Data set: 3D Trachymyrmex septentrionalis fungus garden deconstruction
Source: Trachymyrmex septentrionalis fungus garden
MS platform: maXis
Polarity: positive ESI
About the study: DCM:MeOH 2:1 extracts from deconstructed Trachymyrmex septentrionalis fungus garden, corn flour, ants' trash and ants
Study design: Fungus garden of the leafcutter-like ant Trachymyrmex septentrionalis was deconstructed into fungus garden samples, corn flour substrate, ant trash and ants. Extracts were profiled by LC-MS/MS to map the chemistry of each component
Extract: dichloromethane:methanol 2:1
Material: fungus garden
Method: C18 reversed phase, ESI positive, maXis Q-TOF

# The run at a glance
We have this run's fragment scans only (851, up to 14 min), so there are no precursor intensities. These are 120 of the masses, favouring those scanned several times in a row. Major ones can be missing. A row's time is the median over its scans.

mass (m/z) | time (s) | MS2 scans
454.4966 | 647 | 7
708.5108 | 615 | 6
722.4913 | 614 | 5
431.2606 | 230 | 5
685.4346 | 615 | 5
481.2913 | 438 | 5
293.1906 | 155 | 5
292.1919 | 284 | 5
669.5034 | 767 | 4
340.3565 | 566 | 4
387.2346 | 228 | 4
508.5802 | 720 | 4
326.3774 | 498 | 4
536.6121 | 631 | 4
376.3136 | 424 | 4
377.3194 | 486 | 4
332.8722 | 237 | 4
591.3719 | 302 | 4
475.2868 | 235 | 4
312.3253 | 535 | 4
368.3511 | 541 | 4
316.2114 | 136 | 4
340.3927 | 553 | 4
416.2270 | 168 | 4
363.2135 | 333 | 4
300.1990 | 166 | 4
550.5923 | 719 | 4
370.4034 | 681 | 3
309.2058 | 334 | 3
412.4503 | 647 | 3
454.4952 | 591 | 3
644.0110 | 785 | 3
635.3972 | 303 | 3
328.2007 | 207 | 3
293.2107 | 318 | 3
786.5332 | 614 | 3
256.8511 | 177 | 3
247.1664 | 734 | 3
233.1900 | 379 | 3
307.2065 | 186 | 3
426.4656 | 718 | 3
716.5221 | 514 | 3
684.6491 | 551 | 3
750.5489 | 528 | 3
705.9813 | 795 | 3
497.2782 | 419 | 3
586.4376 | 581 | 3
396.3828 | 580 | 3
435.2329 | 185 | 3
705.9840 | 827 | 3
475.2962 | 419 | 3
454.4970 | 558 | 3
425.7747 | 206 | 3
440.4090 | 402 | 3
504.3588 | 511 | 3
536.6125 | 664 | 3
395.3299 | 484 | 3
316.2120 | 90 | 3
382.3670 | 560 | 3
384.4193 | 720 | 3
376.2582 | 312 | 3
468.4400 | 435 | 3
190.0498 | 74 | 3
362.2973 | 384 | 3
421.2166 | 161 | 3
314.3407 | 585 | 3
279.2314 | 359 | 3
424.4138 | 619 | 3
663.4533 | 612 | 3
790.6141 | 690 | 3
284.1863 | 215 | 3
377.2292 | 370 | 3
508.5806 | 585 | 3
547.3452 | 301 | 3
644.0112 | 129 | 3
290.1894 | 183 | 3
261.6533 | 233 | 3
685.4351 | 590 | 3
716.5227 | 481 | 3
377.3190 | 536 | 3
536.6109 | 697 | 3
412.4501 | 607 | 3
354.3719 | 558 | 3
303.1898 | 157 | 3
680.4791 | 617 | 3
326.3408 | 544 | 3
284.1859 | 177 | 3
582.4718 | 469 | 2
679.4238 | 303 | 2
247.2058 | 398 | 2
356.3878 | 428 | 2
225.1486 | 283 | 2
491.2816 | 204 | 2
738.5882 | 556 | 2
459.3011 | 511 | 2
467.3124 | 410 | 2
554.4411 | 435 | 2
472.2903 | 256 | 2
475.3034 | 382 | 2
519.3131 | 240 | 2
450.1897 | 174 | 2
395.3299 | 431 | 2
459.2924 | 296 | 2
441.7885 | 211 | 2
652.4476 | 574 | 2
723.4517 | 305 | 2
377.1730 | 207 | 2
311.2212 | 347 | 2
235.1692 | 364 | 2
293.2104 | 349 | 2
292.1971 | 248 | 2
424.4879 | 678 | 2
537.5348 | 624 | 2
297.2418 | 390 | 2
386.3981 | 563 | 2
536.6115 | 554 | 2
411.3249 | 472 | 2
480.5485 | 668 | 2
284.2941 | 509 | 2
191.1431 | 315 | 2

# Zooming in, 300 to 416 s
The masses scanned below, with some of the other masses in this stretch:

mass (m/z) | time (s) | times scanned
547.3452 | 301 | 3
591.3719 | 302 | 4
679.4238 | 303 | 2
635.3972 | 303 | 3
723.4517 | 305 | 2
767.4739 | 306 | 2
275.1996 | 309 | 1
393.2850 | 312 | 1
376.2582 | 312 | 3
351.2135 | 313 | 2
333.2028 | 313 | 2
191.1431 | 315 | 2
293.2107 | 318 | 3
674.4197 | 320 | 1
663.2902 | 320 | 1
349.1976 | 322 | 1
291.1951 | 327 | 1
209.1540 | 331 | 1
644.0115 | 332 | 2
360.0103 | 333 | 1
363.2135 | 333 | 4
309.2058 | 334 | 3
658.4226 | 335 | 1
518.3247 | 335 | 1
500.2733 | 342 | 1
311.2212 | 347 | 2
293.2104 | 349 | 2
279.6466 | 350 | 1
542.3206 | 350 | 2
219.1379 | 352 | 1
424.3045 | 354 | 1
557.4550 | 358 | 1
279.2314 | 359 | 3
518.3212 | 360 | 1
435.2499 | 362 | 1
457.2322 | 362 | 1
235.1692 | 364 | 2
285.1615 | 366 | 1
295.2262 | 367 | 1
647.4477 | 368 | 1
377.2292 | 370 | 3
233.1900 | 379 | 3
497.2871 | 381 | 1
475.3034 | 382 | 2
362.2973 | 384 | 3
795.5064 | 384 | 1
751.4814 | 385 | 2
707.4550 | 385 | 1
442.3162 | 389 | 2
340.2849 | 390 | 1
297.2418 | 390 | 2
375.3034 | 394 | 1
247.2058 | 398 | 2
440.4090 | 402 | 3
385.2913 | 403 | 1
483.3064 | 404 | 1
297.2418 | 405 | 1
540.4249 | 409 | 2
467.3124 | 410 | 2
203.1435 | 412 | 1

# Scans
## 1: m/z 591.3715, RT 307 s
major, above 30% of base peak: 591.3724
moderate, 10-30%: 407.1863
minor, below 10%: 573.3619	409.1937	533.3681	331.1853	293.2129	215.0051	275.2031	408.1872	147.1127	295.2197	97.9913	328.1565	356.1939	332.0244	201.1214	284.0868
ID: Losses from the precursor: H2O to 573.3619. By mass alone: 147.1127 C6H15N2O2+. Formula: undetermined. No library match.

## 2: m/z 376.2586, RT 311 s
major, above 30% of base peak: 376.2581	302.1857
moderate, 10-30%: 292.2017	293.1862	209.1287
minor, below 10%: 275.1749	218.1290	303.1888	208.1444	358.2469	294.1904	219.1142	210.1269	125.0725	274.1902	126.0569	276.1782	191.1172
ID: Likely CC(C)(C)C(=O)Nc1cc(NC(=O)C(C)(C)C)cc(NC(=O)C(C)(C)C)c1 (C21H33N3O3, [M+H]+).
Structure candidates for C21H33N3O3 [M+H]+, most likely first: CC(C)(C)C(=O)Nc1cc(NC(=O)C(C)(C)C)cc(NC(=O)C(C)(C)C)c1, p=0.71; something else, p=0.29
Assigned peaks: 376.2581 precursor; 302.1857 C17H24N3O2+ (loss of C4H10O); 293.1862 C16H25N2O3+ (loss of C5H9N); 292.2017 C16H26N3O2+ (*Nc1cc(NC(=O)C(C)(C)C)cc(NC(=O)C(C)(C)C)c1); 275.1749 C16H23N2O2+ (*c1cc(NC(=O)C(C)(C)C)cc(NC(=O)C(C)(C)C)c1); 219.1142 C12H15N2O2+ (loss of C9H19NO); 218.1290 C12H16N3O+ (loss of C9H18O2); 209.1287 C11H17N2O2+ (loss of C10H17NO); 208.1444 C11H18N3O+ (loss of C10H16O2); 125.0725 C6H9N2O+

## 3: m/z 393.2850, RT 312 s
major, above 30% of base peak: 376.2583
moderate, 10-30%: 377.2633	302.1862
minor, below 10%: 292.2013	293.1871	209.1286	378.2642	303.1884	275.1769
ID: Appears at about the same time as scan 2, and the two masses fit one molecule, C21H33N3O3, as [M+H]+ there and [M+NH4]+ here. [M+NH4]+ of C21H33N3O3; best candidate, uncertain: CC(C)(C)C(=O)Nc1cc(NC(=O)C(C)(C)C)cc(NC(=O)C(C)(C)C)c1. Likely class: Benzene and substituted derivatives.
Structure candidates for C21H33N3O3 [M+NH4]+, most likely first: CC(C)(C)C(=O)Nc1cc(NC(=O)C(C)(C)C)cc(NC(=O)C(C)(C)C)c1, p=0.67; N-[3,5-bis(2-methylbutanoylamino)phenyl]-2-methylbutanamide, CCC(C)C(=O)Nc1cc(NC(=O)C(C)CC)cc(NC(=O)C(C)CC)c1, p=0.05; something else, p=0.28
Assigned peaks: 376.2583 C21H34N3O3+ (loss of NH3); 293.1871 C16H25N2O3+ (loss of C5H12N2); 292.2013 C16H26N3O2+ (loss of C5H11NO); 209.1286 C11H17N2O2+ (loss of C10H20N2O)

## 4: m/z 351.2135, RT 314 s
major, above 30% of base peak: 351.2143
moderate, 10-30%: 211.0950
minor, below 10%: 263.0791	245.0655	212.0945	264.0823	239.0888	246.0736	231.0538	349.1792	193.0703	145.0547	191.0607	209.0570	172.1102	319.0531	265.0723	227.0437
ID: Composition C18H32NaO5+; not identified further. A better scan would help confirm this.

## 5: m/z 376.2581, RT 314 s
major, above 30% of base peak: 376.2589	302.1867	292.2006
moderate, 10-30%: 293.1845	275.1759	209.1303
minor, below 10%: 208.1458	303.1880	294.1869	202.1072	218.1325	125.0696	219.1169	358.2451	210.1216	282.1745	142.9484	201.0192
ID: Tentative composition C21H34N3O3+. A better scan would help confirm this.

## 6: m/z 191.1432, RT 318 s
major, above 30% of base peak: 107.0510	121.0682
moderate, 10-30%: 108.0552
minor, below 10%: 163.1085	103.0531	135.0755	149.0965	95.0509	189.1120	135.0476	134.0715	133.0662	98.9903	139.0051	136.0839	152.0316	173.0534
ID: Tentative composition C13H19O+. This ion alone may not settle the call. Much of the strong signal is not assigned to this ion.

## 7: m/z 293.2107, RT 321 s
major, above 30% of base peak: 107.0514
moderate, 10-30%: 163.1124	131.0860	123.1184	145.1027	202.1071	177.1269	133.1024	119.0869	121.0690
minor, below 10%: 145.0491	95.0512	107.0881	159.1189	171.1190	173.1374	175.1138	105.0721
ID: Composition C18H29O3+; not identified further. A better scan would help confirm this. Much of the strong signal is not assigned to this ion.

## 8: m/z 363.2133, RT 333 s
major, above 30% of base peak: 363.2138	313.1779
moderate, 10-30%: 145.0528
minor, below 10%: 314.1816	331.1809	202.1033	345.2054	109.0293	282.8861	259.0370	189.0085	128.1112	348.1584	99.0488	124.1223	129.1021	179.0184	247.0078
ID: Tentative composition C19H32NaO5+. A better scan would help confirm this.
Assigned peaks: 363.2138 precursor; 345.2054 C19H30NaO4+ (loss of H2O); 109.0293 C6H5O2+

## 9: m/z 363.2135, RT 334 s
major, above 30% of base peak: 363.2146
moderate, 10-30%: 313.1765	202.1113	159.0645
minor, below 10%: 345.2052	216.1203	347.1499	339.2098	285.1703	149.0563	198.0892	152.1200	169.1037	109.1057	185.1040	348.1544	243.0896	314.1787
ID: Tentative composition C19H32NaO5+. A better scan would help confirm this.

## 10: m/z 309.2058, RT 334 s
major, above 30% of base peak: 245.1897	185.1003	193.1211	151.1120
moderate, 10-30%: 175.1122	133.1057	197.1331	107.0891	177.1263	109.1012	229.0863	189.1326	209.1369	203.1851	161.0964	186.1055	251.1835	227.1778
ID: Composition C18H29O4+; not identified further.

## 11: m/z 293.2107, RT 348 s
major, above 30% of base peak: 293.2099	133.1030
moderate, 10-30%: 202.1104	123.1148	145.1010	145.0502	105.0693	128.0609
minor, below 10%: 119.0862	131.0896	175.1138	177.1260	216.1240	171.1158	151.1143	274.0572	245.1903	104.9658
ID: Composition C18H29O3+; not identified further.

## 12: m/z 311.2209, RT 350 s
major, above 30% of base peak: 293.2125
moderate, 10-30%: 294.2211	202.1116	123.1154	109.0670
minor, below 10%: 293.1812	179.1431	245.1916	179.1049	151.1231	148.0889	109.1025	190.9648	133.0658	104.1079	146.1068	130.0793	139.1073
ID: Likely formula C18H30O4 ([M+H]+, ion C18H31O4+).
Structure candidates for C18H30O4 [M+H]+, most likely first: Plymuthipyranone B, CCCCCCCCCC1CC(=O)C(=C(O)CCC)C(=O)O1, p=0.13; Cephalosporolide H, CCCCCCCC1CCC2(CC3OC(=O)C(C)(C)C3O2)O1, p=0.06; 3-(1-hydroxydecylidene)-6-propyloxane-2,4-dione, CCCCCCCCCC(O)=C1C(=O)CC(CCC)OC1=O, p=0.05; something else, p=0.76
Assigned peaks: 294.2211 C18H30O3+•; 293.2125 C18H29O3+ (loss of H2O); 245.1916 C17H25O+; 179.1431 C12H19O+ (loss of C6H12O3); 133.0658 C9H9O+; 109.1025 C8H13+

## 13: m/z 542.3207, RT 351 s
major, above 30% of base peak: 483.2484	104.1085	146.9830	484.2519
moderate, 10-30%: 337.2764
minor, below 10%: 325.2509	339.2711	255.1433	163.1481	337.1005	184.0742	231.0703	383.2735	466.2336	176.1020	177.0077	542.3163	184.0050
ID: Likely formula C26H50NO7P ([M+Na]+, ion C26H50NNaO7P+).
Assigned peaks: 483.2484 C23H41NaO7P+ (loss of C3H9N); 383.2735 C22H40O3P+ (loss of C4H10NNaO4); 339.2711 C24H35O+; 337.2764 C21H37O3+; 163.1481 C12H19+; 146.9830 C2H5NaO4P+

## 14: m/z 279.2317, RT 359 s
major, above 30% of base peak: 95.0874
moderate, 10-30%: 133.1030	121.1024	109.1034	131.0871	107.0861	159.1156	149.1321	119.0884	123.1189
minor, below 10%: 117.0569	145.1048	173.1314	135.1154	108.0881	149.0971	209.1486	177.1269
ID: Composition C18H31O2+; not identified further. A better scan would help confirm this. Much of the strong signal is not assigned to this ion.

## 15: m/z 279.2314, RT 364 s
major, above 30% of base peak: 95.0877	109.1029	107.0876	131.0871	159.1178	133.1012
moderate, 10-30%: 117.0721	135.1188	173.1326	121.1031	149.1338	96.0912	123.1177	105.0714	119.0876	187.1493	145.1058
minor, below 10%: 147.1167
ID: Composition C18H31O2+; not identified further. A better scan would help confirm this. Much of the strong signal is not assigned to this ion.

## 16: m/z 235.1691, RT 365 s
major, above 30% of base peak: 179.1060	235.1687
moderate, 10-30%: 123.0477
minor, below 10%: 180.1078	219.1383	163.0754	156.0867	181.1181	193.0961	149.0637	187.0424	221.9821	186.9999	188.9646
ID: Composition C15H23O2+; not identified further. A better scan would help confirm this.

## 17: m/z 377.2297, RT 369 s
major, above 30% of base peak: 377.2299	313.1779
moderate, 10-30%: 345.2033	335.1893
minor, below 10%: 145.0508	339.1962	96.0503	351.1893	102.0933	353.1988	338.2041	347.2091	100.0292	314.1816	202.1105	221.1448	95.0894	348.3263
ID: Tentative composition C20H34NaO5+. A better scan would help confirm this.

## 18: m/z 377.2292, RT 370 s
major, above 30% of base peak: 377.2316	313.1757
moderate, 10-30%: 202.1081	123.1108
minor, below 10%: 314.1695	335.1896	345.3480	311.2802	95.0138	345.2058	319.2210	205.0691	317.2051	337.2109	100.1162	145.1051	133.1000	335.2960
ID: Tentative composition C20H34NaO5+. A better scan would help confirm this.

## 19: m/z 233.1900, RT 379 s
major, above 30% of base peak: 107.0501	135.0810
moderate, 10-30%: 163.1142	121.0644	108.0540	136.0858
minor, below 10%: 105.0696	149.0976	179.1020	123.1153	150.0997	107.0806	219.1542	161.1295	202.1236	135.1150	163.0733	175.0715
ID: Tentative composition C16H25O+. The call may need more than this one scan.
Assigned peaks: 149.0976 C10H13O+ (loss of C6H12); 135.0810 C9H11O+ (loss of C7H14); 121.0644 C8H9O+ (loss of C8H16); 107.0501 C7H7O+ (loss of C9H18); 105.0696 C8H9+ (loss of C8H16O)

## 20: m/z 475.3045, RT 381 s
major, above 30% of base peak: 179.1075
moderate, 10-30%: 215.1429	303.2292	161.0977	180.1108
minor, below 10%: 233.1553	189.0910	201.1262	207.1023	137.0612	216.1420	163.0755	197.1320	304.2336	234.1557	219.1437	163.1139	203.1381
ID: Tentative composition C28H43O6+.
Assigned peaks: 233.1553 C15H21O2+; 215.1429 C15H19O+; 207.1023 C12H15O3+; 197.1320 C15H17+; 189.0910 C12H13O2+; 179.1075 C11H15O2+; 163.0755 C10H11O2+; 161.0977 C11H13O+; 137.0612 C8H9O2+

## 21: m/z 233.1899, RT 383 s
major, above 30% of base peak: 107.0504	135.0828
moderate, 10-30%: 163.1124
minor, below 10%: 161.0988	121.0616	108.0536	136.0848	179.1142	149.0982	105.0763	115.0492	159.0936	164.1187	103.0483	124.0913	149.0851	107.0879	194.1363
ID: Tentative composition C16H25O+. The call may need more than this one scan.
Assigned peaks: 163.1124 C11H15O+ (loss of C5H10); 107.0504 C7H7O+ (loss of C9H18)

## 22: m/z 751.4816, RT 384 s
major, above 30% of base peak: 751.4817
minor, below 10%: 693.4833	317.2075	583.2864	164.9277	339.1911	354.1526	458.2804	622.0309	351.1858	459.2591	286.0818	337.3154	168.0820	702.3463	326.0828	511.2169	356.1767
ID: Tentative composition C36H72NaO14+. A better scan would help confirm this.

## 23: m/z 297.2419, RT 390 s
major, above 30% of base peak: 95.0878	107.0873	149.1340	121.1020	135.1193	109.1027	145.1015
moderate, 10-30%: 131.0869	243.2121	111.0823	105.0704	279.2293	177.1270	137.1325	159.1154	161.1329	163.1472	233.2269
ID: Composition C18H33O3+; not identified further.
Assigned peaks: 243.2121 C18H27+ (loss of 3 H2O); 233.2269 C17H29+ (loss of CH2O2 + H2O); 161.1329 C12H17+; 149.1340 C11H17+ (loss of C7H16O3); 145.1015 C11H13+; 137.1325 C10H17+ (loss of C8H16O3); 131.0869 C10H11+; 121.1020 C9H13+ (loss of C9H20O3); 109.1027 C8H13+ (loss of C10H20O3); 105.0704 C8H9+

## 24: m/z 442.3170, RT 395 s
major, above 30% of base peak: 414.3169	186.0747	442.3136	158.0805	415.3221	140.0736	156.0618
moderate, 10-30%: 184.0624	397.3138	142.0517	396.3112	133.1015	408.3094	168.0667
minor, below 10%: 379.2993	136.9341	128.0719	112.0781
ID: By mass alone: 168.0667 C8H10NO3+, 133.1015 C10H13+, 128.0719 C6H10NO2+. Formula: undetermined. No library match.

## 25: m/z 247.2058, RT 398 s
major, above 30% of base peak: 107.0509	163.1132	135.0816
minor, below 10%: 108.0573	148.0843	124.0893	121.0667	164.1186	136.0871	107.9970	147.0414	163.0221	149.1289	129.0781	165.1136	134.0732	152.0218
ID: Tentative composition C17H27O+.
Assigned peaks: 163.1132 C11H15O+ (loss of C6H12); 135.0816 C9H11O+ (loss of C8H16)

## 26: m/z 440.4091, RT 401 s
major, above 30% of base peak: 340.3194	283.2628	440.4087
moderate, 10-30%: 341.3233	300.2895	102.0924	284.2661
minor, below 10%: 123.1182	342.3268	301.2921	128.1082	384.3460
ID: Likely formula C27H53NO3 ([M+H]+, ion C27H54NO3+).

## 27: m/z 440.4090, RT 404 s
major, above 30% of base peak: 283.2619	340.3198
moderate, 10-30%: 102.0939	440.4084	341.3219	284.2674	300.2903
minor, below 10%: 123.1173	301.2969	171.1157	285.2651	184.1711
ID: Composition C27H54NO3+; not identified further. A better scan would help confirm this.

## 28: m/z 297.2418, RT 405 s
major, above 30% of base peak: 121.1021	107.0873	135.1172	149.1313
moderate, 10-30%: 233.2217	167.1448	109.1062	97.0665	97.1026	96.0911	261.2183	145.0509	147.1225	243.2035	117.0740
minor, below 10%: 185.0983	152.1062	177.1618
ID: Composition C18H33O3+; not identified further.

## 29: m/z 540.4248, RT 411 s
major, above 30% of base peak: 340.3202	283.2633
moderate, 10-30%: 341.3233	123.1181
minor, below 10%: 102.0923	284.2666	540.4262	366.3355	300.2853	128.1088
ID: Likely formula C31H57NO6 ([M+H]+, ion C31H58NO6+).
Structure candidates for C31H57NO6 [M+H]+, most likely first: CCCCCCCCCCCCCCCC(=O)OCCN1C(C)(C)CC(OC(=O)CCC(=O)O)CC1(C)C (in silico), p=0.23; something else, p=0.77
Assigned peaks: 540.4262 precursor; 366.3355 C23H44NO2+ (loss of C8H14O4); 340.3202 C21H42NO2+; 283.2633 C18H35O2+; 123.1181 C9H15+; 102.0923 C5H12NO+

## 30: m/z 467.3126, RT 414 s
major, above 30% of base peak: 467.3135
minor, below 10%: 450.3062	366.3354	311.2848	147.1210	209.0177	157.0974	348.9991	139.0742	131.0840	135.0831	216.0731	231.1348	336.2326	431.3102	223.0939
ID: Tentative composition C28H44NaO4+. This ion alone may not settle the call.

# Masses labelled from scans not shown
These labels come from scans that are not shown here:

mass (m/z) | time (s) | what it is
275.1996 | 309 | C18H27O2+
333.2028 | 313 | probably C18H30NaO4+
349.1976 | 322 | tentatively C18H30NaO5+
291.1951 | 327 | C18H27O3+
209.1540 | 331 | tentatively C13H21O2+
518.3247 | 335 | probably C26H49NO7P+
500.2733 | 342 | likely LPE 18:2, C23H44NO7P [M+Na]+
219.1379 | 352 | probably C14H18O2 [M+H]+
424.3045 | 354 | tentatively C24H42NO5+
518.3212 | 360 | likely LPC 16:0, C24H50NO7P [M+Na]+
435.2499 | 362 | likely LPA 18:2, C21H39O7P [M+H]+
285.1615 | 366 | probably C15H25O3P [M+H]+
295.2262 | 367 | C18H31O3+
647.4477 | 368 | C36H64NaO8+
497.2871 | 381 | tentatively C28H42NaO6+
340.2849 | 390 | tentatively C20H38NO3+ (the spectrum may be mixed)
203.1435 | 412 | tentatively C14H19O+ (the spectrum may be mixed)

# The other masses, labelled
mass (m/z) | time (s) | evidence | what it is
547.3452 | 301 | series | likely an ethoxylated polymer, one of a series with steps of C2H4O
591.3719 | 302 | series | likely an ethoxylated polymer, one of a series with steps of C2H4O
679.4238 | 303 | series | likely an ethoxylated polymer, one of a series with steps of C2H4O
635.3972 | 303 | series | likely an ethoxylated polymer, one of a series with steps of C2H4O
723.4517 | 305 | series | likely an ethoxylated polymer, one of a series with steps of C2H4O
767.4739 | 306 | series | likely an ethoxylated polymer, one of a series with steps of C2H4O
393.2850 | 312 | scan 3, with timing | probably [M+NH4]+ of the molecule that gives 376.2582 (C21H33N3O3), usually a lab contaminant
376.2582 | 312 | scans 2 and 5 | likely CC(C)(C)C(=O)Nc1cc(NC(=O)C(C)(C)C)cc(NC(=O)C(C)(C)C)c1, C21H33N3O3 [M+H]+, usually a lab contaminant
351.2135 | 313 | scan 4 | probably C18H32NaO5+
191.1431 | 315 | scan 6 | tentatively C13H19O+ (the spectrum may be mixed)
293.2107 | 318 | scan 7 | probably C18H29O3+ (the spectrum may be mixed)
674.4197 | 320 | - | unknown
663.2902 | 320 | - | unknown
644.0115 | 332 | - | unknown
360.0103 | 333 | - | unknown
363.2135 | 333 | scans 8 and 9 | tentatively C19H32NaO5+
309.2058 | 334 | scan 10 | probably C18H29O4+
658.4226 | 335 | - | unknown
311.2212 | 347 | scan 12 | probably C18H30O4 [M+H]+
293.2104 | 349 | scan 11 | probably C18H29O3+
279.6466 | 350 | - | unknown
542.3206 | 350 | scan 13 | probably C26H50NO7P [M+Na]+
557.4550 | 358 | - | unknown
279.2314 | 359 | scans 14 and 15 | probably C18H31O2+ (the spectrum may be mixed)
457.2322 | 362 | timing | probably [M+Na]+ of the molecule that gives 435.2499 (likely LPA 18:2)
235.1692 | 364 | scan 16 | probably C15H23O2+
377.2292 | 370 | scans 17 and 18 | tentatively C20H34NaO5+
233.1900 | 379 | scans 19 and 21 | tentatively C16H25O+
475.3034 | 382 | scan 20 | tentatively C28H43O6+
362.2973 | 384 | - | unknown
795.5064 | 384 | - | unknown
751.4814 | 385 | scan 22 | tentatively C36H72NaO14+
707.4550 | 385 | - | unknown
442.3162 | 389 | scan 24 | unknown
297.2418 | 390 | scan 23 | C18H33O3+
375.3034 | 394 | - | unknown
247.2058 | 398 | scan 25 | tentatively C17H27O+
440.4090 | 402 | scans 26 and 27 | probably C27H53NO3 [M+H]+
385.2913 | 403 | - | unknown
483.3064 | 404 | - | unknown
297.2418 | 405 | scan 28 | probably C18H33O3+
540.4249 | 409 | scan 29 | probably C31H57NO6 [M+H]+
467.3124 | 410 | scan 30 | tentatively C28H44NaO4+

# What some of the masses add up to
- At 312 s, 2 masses probably come from one molecule, likely CC(C)(C)C(=O)Nc1cc(NC(=O)C(C)(C)C)cc(NC(=O)C(C)(C)C)c1 (C21H33N3O3), usually a lab contaminant: 376.2582 [M+H]+ and 393.2850 [M+NH4]+.
- At 362 s, 2 masses probably come from one molecule, likely LPA 18:2 (C21H39O7P): 435.2499 [M+H]+ and 457.2322 [M+Na]+.